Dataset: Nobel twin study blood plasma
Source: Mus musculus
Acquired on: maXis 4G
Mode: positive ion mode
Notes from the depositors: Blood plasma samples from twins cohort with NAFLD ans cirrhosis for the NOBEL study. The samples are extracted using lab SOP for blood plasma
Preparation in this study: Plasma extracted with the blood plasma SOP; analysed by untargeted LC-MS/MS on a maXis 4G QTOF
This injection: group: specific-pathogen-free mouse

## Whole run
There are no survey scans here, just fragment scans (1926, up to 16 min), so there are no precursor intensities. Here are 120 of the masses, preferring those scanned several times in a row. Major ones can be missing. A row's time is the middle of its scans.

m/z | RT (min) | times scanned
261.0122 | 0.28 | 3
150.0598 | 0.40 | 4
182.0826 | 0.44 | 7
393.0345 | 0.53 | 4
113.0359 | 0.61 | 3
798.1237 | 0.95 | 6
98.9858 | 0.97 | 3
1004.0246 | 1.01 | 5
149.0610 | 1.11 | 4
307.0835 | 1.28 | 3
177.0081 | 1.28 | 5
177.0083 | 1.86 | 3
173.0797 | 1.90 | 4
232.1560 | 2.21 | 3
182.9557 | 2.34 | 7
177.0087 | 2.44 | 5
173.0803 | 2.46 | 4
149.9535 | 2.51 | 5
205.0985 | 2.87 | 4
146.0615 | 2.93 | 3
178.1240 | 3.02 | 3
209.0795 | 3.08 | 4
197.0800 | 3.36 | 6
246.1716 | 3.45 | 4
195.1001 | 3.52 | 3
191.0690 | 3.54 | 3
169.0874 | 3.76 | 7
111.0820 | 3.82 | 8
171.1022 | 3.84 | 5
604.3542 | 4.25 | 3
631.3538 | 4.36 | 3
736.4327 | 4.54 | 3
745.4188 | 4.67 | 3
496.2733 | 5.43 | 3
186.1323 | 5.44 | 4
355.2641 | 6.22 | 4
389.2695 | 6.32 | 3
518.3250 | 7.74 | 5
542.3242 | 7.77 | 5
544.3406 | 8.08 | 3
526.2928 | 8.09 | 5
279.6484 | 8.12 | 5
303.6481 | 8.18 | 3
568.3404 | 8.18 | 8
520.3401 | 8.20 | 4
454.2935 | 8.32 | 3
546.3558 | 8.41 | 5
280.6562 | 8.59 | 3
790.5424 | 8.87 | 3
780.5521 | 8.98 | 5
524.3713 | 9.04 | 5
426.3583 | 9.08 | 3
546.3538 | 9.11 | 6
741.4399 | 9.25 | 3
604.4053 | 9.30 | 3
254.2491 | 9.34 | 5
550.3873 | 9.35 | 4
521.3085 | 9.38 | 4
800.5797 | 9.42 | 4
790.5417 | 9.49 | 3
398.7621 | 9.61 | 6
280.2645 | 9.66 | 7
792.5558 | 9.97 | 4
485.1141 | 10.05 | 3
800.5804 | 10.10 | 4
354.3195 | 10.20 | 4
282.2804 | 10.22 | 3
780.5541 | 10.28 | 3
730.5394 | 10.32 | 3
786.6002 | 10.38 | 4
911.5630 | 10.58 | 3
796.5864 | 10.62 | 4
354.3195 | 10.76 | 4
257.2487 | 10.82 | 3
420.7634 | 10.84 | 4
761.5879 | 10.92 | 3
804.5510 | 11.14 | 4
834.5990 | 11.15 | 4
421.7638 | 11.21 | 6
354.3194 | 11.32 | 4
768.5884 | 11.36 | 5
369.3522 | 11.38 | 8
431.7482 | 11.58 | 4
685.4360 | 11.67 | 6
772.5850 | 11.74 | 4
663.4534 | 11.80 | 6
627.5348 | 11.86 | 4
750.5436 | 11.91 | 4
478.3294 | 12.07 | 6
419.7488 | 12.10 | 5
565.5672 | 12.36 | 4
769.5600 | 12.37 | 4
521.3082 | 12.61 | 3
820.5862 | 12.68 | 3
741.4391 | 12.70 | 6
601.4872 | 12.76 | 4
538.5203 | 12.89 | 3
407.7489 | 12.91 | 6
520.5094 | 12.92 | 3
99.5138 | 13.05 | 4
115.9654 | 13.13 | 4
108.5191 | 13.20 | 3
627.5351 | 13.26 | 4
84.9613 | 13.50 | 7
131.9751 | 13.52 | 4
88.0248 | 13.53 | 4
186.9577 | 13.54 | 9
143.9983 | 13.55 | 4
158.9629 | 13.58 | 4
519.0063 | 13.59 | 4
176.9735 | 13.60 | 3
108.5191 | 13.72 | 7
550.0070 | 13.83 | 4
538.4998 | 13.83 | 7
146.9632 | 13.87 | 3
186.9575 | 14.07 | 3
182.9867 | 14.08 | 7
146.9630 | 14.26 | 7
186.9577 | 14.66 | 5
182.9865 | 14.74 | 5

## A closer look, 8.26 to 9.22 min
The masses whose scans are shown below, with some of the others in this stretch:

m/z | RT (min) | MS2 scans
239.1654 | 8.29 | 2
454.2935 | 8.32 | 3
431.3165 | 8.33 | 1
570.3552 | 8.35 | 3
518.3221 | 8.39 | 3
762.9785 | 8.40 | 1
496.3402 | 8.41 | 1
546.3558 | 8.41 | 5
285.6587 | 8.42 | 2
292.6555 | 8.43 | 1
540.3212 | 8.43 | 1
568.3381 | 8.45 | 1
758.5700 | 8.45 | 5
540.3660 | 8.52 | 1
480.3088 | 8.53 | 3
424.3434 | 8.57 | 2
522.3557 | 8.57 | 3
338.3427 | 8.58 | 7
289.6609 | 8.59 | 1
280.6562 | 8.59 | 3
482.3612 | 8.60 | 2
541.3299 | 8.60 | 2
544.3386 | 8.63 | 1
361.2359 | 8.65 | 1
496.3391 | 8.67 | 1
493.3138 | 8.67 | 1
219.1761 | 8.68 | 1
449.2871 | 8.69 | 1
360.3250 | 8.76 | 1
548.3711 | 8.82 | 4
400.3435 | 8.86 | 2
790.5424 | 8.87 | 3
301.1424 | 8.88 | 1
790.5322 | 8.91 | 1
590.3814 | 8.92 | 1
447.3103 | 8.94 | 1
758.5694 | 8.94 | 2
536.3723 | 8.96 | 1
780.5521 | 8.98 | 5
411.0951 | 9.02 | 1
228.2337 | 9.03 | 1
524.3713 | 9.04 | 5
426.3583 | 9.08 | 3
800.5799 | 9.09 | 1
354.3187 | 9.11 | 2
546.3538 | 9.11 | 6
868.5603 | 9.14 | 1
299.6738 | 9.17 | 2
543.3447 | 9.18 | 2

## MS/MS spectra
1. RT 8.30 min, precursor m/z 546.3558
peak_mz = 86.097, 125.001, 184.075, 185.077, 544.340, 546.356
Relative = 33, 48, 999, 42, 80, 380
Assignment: [M+H]+ of LPC 20:3, C28H52NO7P (rule-based lipid annotation).
Annotated peaks:
  546.356 precursor
  184.075 C5H15NO4P+
  125.001 C2H6O4P+

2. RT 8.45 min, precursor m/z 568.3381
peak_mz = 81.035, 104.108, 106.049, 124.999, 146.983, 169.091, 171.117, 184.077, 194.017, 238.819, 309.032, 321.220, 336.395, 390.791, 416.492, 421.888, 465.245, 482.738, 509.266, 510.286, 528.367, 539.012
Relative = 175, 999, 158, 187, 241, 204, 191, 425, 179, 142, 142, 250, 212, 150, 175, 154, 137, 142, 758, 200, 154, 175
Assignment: Comes out with scan 1, and the two masses fit one molecule, C28H52NO7P, as [M+H]+ there and [M+Na]+ here. A weak lead: LPC 20:3, C28H52NO7P, [M+Na]+. (p = 0.56).
Annotated peaks:
  509.266 C25H43NaO7P+ (loss of C3H9N)
  321.220 C16H34O4P+
  184.077 C12H10NO+
  169.091 C12H11N+•
  146.983 C2H5NaO4P+
  104.108 C5H14NO+
  81.035 C5H5O+

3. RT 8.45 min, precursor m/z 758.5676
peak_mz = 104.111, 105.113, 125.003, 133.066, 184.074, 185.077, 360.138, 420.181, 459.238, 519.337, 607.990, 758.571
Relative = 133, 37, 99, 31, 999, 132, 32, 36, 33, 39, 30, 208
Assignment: Lipid: PC 34:2 (C42H80NO8P, [M+H]+).
Annotated peaks:
  758.571 precursor
  184.074 C5H15NO4P+

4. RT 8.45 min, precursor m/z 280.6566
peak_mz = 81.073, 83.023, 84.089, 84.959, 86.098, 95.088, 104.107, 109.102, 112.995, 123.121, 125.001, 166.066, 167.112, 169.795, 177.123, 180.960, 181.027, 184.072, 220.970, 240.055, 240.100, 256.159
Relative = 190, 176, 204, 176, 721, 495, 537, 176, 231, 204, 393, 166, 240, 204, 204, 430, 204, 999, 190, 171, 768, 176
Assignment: Likely inorganic or metal-containing ion. A better scan would help confirm this. (p = 0.76)

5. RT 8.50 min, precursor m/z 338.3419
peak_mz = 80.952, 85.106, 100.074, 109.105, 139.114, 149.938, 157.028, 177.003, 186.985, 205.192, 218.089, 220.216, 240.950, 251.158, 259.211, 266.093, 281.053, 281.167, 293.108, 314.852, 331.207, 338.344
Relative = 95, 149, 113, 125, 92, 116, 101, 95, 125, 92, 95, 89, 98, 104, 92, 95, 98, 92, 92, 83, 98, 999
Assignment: Best ion formula, uncertain: C22H44NO+. A better scan would help confirm this.

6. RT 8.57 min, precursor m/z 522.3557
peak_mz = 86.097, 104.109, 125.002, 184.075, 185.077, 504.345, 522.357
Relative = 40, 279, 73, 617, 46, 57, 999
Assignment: Lipid: LPC 18:1 (C26H52NO7P, [M+H]+). Double-bond position and branching are not determined.
Annotated peaks:
  522.357 precursor
  184.075 C5H15NO4P+
  125.002 C2H6O4P+
  104.109 C5H14NO+
  86.097 C5H12N+

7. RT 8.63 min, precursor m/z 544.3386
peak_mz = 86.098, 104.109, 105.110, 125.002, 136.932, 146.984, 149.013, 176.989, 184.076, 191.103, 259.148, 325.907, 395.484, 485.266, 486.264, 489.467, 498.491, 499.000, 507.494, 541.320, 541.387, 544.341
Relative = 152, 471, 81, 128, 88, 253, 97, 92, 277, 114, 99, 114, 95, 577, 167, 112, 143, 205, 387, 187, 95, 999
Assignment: Appears at about the same time as scan 6, and the two masses fit one molecule, C26H52NO7P, as [M+H]+ there and [M+Na]+ here. Probably LPC 18:1, C26H52NO7P, as [M+Na]+.

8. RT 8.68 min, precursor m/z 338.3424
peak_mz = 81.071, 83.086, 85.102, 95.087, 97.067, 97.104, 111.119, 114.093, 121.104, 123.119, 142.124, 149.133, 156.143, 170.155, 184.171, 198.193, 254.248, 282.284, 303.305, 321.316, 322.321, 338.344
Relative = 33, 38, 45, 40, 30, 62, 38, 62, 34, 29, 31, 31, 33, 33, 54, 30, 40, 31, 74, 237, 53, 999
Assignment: Likely formula C22H43NO ([M+H]+, ion C22H44NO+). (p = 0.97).
Annotated peaks:
  338.344 precursor
  321.316 C22H41O+ (loss of NH3)
  303.305 C22H39+ (loss of H2O + NH3)
  184.171 C11H22NO+
  170.155 C10H20NO+
  149.133 C11H17+
  142.124 C8H16NO+
  114.093 C6H12NO+
  85.102 C6H13+
  83.086 C6H11+
  81.071 C6H9+

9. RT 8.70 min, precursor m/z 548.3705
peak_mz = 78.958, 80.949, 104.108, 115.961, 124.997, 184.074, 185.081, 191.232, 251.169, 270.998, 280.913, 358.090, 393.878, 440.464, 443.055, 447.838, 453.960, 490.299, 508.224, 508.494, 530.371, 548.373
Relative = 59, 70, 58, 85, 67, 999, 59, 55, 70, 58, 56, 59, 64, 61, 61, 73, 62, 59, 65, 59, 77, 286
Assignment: [M+H]+ of LPC 20:2, C28H54NO7P (rule-based lipid annotation).
Annotated peaks:
  548.373 precursor
  490.299 C24H45NO7P+ (loss of C4H10)
  185.081 C9H13O4+
  184.074 C5H15NO4P+
  104.108 C5H14NO+
  78.958 O3P+

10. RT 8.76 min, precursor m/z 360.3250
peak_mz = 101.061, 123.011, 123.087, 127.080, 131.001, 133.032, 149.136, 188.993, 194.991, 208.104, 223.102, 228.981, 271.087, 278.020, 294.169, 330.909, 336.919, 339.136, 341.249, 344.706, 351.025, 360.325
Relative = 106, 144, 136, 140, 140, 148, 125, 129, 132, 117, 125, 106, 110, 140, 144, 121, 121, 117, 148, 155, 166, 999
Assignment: Best ion formula, uncertain: C22H43NNaO+. This ion alone may not settle the call. Much of the strong signal is not assigned to this ion.

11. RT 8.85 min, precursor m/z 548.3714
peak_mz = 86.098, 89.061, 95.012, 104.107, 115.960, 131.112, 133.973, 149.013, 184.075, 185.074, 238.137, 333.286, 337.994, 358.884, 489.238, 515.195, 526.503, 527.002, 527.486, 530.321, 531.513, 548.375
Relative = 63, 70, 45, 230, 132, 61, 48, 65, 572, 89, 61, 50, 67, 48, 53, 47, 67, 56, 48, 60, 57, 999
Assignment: lysophosphatidylcholine; LPC 20:2; C28H54NO7P; [M+H]+. Double-bond position and branching are not determined.
Annotated peaks:
  548.375 precursor
  184.075 C5H15NO4P+

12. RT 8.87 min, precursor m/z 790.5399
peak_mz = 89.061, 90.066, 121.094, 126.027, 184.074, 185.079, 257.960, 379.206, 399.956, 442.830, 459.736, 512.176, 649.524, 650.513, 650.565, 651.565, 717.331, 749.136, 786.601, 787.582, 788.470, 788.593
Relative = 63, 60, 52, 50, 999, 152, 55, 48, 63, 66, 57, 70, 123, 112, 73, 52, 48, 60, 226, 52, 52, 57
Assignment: Best ion formula, uncertain: C45H77NO8P+. (p = 0.80). Likely class: Glycerophospholipids.
Annotated peaks:
  649.524 C43H69O4+
  379.206 C21H32O4P+
  184.074 C5H15NO4P+

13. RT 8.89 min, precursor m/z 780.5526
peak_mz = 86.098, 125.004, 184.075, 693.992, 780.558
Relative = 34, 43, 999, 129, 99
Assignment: Ion formula C42H80NNaO8P+; adduct and structure open. This ion alone may not settle the call. (p = 0.97)

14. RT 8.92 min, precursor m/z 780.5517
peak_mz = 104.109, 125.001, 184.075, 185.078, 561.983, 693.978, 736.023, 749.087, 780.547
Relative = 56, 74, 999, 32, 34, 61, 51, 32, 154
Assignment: Ion formula C42H80NNaO8P+; adduct and structure open. This ion alone may not settle the call. (p = 0.98)

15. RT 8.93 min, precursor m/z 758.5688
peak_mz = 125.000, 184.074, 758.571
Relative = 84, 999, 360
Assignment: PC 34:2, C42H80NO8P, [M+H]+; phosphatidylcholine by its class-specific fragments.
Annotated peaks:
  758.571 precursor
  184.074 C5H15NO4P+
  125.000 C2H6O4P+

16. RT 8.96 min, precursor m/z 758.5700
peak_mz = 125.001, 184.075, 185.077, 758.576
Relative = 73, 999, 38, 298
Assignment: phosphatidylcholine; PC 34:2; C42H80NO8P; [M+H]+.
Annotated peaks:
  758.576 precursor
  184.075 C5H15NO4P+
  125.001 C2H6O4P+

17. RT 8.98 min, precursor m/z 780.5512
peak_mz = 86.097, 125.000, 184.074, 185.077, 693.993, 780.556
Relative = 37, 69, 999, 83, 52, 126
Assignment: Lipid: PC 36:5 (C44H78NO8P, [M+H]+).
Annotated peaks:
  780.556 precursor
  184.074 C5H15NO4P+
  125.000 C2H6O4P+

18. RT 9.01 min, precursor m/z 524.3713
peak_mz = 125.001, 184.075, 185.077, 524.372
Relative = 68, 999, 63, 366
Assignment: Ion formula C26H55NO7P+; adduct and structure open. (p = 1.00). Likely class: Glycerophospholipids.
Annotated peaks:
  524.372 precursor
  184.075 C5H15NO4P+
  125.001 C2H6O4P+

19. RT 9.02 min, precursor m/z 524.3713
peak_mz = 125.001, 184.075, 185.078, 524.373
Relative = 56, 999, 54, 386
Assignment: Ion formula C26H55NO7P+; adduct and structure open. (p = 1.00).
Annotated peaks:
  524.373 precursor
  184.075 C5H15NO4P+
  125.001 C2H6O4P+

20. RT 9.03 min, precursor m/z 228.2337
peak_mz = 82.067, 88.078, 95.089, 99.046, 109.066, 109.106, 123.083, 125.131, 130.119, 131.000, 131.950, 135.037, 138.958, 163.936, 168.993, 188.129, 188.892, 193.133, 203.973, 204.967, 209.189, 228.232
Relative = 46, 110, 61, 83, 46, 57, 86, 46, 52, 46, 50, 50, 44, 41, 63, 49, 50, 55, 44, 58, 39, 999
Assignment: Best ion formula, uncertain: C14H30NO+. The call may need more than this one scan.

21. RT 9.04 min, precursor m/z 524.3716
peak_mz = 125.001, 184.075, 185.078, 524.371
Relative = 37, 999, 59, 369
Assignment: Ion formula C26H55NO7P+; adduct and structure open. (p = 1.00). Likely class: Glycerophospholipids.
Annotated peaks:
  524.371 precursor
  184.075 C5H15NO4P+

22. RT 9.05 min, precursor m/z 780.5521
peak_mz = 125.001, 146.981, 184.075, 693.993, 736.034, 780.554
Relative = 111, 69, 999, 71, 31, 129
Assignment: Likely formula C44H78NO8P ([M+H]+, ion C44H79NO8P+). (p = 0.92). Likely class: Glycerophospholipids.
Annotated peaks:
  780.554 precursor
  184.075 C5H15NO4P+
  125.001 C2H6O4P+

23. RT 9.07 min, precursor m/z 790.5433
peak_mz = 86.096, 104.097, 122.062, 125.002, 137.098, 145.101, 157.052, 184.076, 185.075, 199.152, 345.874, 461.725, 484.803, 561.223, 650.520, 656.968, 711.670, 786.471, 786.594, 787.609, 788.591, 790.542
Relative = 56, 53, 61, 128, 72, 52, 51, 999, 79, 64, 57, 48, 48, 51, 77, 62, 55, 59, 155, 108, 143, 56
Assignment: Formula only (level 4): ion C45H77NO8P+; adduct uncertain.
Annotated peaks:
  790.542 precursor
  184.076 C12H10NO+
  137.098 C9H13O+

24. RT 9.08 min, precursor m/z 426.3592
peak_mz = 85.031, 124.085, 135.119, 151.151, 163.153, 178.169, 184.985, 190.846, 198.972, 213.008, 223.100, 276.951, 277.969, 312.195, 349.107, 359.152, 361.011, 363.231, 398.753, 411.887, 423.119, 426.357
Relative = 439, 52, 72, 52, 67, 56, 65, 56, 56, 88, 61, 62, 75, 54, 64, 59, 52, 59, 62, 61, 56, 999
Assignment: No formula scored well. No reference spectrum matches.

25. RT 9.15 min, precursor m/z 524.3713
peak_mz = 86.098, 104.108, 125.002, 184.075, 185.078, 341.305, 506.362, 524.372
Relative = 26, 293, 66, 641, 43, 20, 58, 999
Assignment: Level 3: LPC 18:0 | C26H54NO7P | [M+H]+.
Annotated peaks:
  524.372 precursor
  506.362 C26H53NO6P+ (loss of H2O)
  184.075 C5H15NO4P+
  125.002 C2H6O4P+
  104.108 C5H14NO+
  86.098 C5H12N+

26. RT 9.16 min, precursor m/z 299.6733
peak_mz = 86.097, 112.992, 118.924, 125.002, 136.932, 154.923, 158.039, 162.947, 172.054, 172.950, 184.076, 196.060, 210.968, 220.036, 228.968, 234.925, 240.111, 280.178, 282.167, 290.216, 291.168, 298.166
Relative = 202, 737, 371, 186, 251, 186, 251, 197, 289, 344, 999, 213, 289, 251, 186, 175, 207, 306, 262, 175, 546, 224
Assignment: No formula scored well. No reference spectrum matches.

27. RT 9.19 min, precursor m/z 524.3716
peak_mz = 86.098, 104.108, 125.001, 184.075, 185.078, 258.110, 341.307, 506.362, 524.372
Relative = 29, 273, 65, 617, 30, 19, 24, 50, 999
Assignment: Lipid: LPC 18:0 (C26H54NO7P, [M+H]+). Branching and the place of the chain on the backbone are not determined.
Annotated peaks:
  524.372 precursor
  506.362 C26H53NO6P+ (loss of H2O)
  184.075 C5H15NO4P+
  125.001 C2H6O4P+
  104.108 C5H14NO+
  86.098 C5H12N+

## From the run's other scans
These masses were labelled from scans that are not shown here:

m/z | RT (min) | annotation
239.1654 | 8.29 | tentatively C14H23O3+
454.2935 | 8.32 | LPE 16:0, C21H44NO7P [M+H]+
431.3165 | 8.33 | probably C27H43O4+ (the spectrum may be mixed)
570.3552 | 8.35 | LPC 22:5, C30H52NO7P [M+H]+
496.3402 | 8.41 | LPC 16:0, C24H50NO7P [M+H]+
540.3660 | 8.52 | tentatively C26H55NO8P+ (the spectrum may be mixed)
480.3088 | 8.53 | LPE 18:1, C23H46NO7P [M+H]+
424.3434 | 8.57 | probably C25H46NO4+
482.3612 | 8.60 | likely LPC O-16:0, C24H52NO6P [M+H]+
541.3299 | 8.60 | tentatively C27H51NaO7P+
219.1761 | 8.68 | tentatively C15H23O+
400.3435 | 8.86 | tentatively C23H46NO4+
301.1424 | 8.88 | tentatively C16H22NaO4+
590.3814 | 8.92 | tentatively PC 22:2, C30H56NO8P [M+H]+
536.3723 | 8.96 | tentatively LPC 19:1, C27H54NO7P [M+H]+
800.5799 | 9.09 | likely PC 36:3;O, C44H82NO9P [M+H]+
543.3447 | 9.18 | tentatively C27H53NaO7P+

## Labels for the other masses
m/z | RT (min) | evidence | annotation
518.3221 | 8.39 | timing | probably [M+Na]+ of the molecule that gives 496.3402 (LPC 16:0)
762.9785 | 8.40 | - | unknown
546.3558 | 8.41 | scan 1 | LPC 20:3, C28H52NO7P [M+H]+
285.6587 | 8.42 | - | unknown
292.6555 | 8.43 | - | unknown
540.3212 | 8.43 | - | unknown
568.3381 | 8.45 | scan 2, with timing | probably [M+Na]+ of the molecule that gives 546.3558 (LPC 20:3)
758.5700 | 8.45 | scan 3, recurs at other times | PC 34:2, C42H80NO8P [M+H]+ (perhaps background, or a peak's tail)
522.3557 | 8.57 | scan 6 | LPC 18:1, C26H52NO7P [M+H]+
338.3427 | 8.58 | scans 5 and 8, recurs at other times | probably C22H43NO [M+H]+ (perhaps background, or a peak's tail)
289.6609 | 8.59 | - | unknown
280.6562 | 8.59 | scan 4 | probably an inorganic or metal-containing ion
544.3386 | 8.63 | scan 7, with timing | probably [M+Na]+ of the molecule that gives 522.3557 (LPC 18:1)
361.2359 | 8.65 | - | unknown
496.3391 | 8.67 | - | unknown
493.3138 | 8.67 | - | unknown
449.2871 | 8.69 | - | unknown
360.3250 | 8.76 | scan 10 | tentatively C22H43NNaO+ (the spectrum may be mixed)
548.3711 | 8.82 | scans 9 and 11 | LPC 20:2, C28H54NO7P [M+H]+
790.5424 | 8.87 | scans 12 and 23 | tentatively C45H77NO8P+
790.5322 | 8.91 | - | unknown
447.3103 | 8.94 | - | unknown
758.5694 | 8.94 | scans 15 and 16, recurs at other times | PC 34:2, C42H80NO8P [M+H]+ (perhaps background, or a peak's tail)
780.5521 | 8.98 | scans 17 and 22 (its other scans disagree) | PC 36:5, C44H78NO8P [M+H]+
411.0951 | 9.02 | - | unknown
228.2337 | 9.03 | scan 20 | tentatively C14H30NO+
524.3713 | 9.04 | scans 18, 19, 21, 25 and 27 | LPC 18:0, C26H54NO7P [M+H]+
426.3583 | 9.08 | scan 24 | unknown
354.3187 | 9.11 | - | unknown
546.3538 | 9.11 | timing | probably [M+Na]+ of the molecule that gives 524.3713 (LPC 18:0)
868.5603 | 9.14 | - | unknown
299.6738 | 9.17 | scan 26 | unknown

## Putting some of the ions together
- At 8.41 min, 2 masses probably come from one molecule, LPC 16:0 (C24H50NO7P): 496.3402 [M+H]+ and 518.3221 [M+Na]+.
- At 8.41 min, 2 masses probably come from one molecule, LPC 20:3 (C28H52NO7P): 546.3558 [M+H]+ and 568.3381 [M+Na]+.
- At 8.57 min, 2 masses probably come from one molecule, LPC 18:1 (C26H52NO7P): 522.3557 [M+H]+ and 544.3386 [M+Na]+.
- At 9.04 min, 2 masses probably come from one molecule, LPC 18:0 (C26H54NO7P): 524.3713 [M+H]+ and 546.3538 [M+Na]+.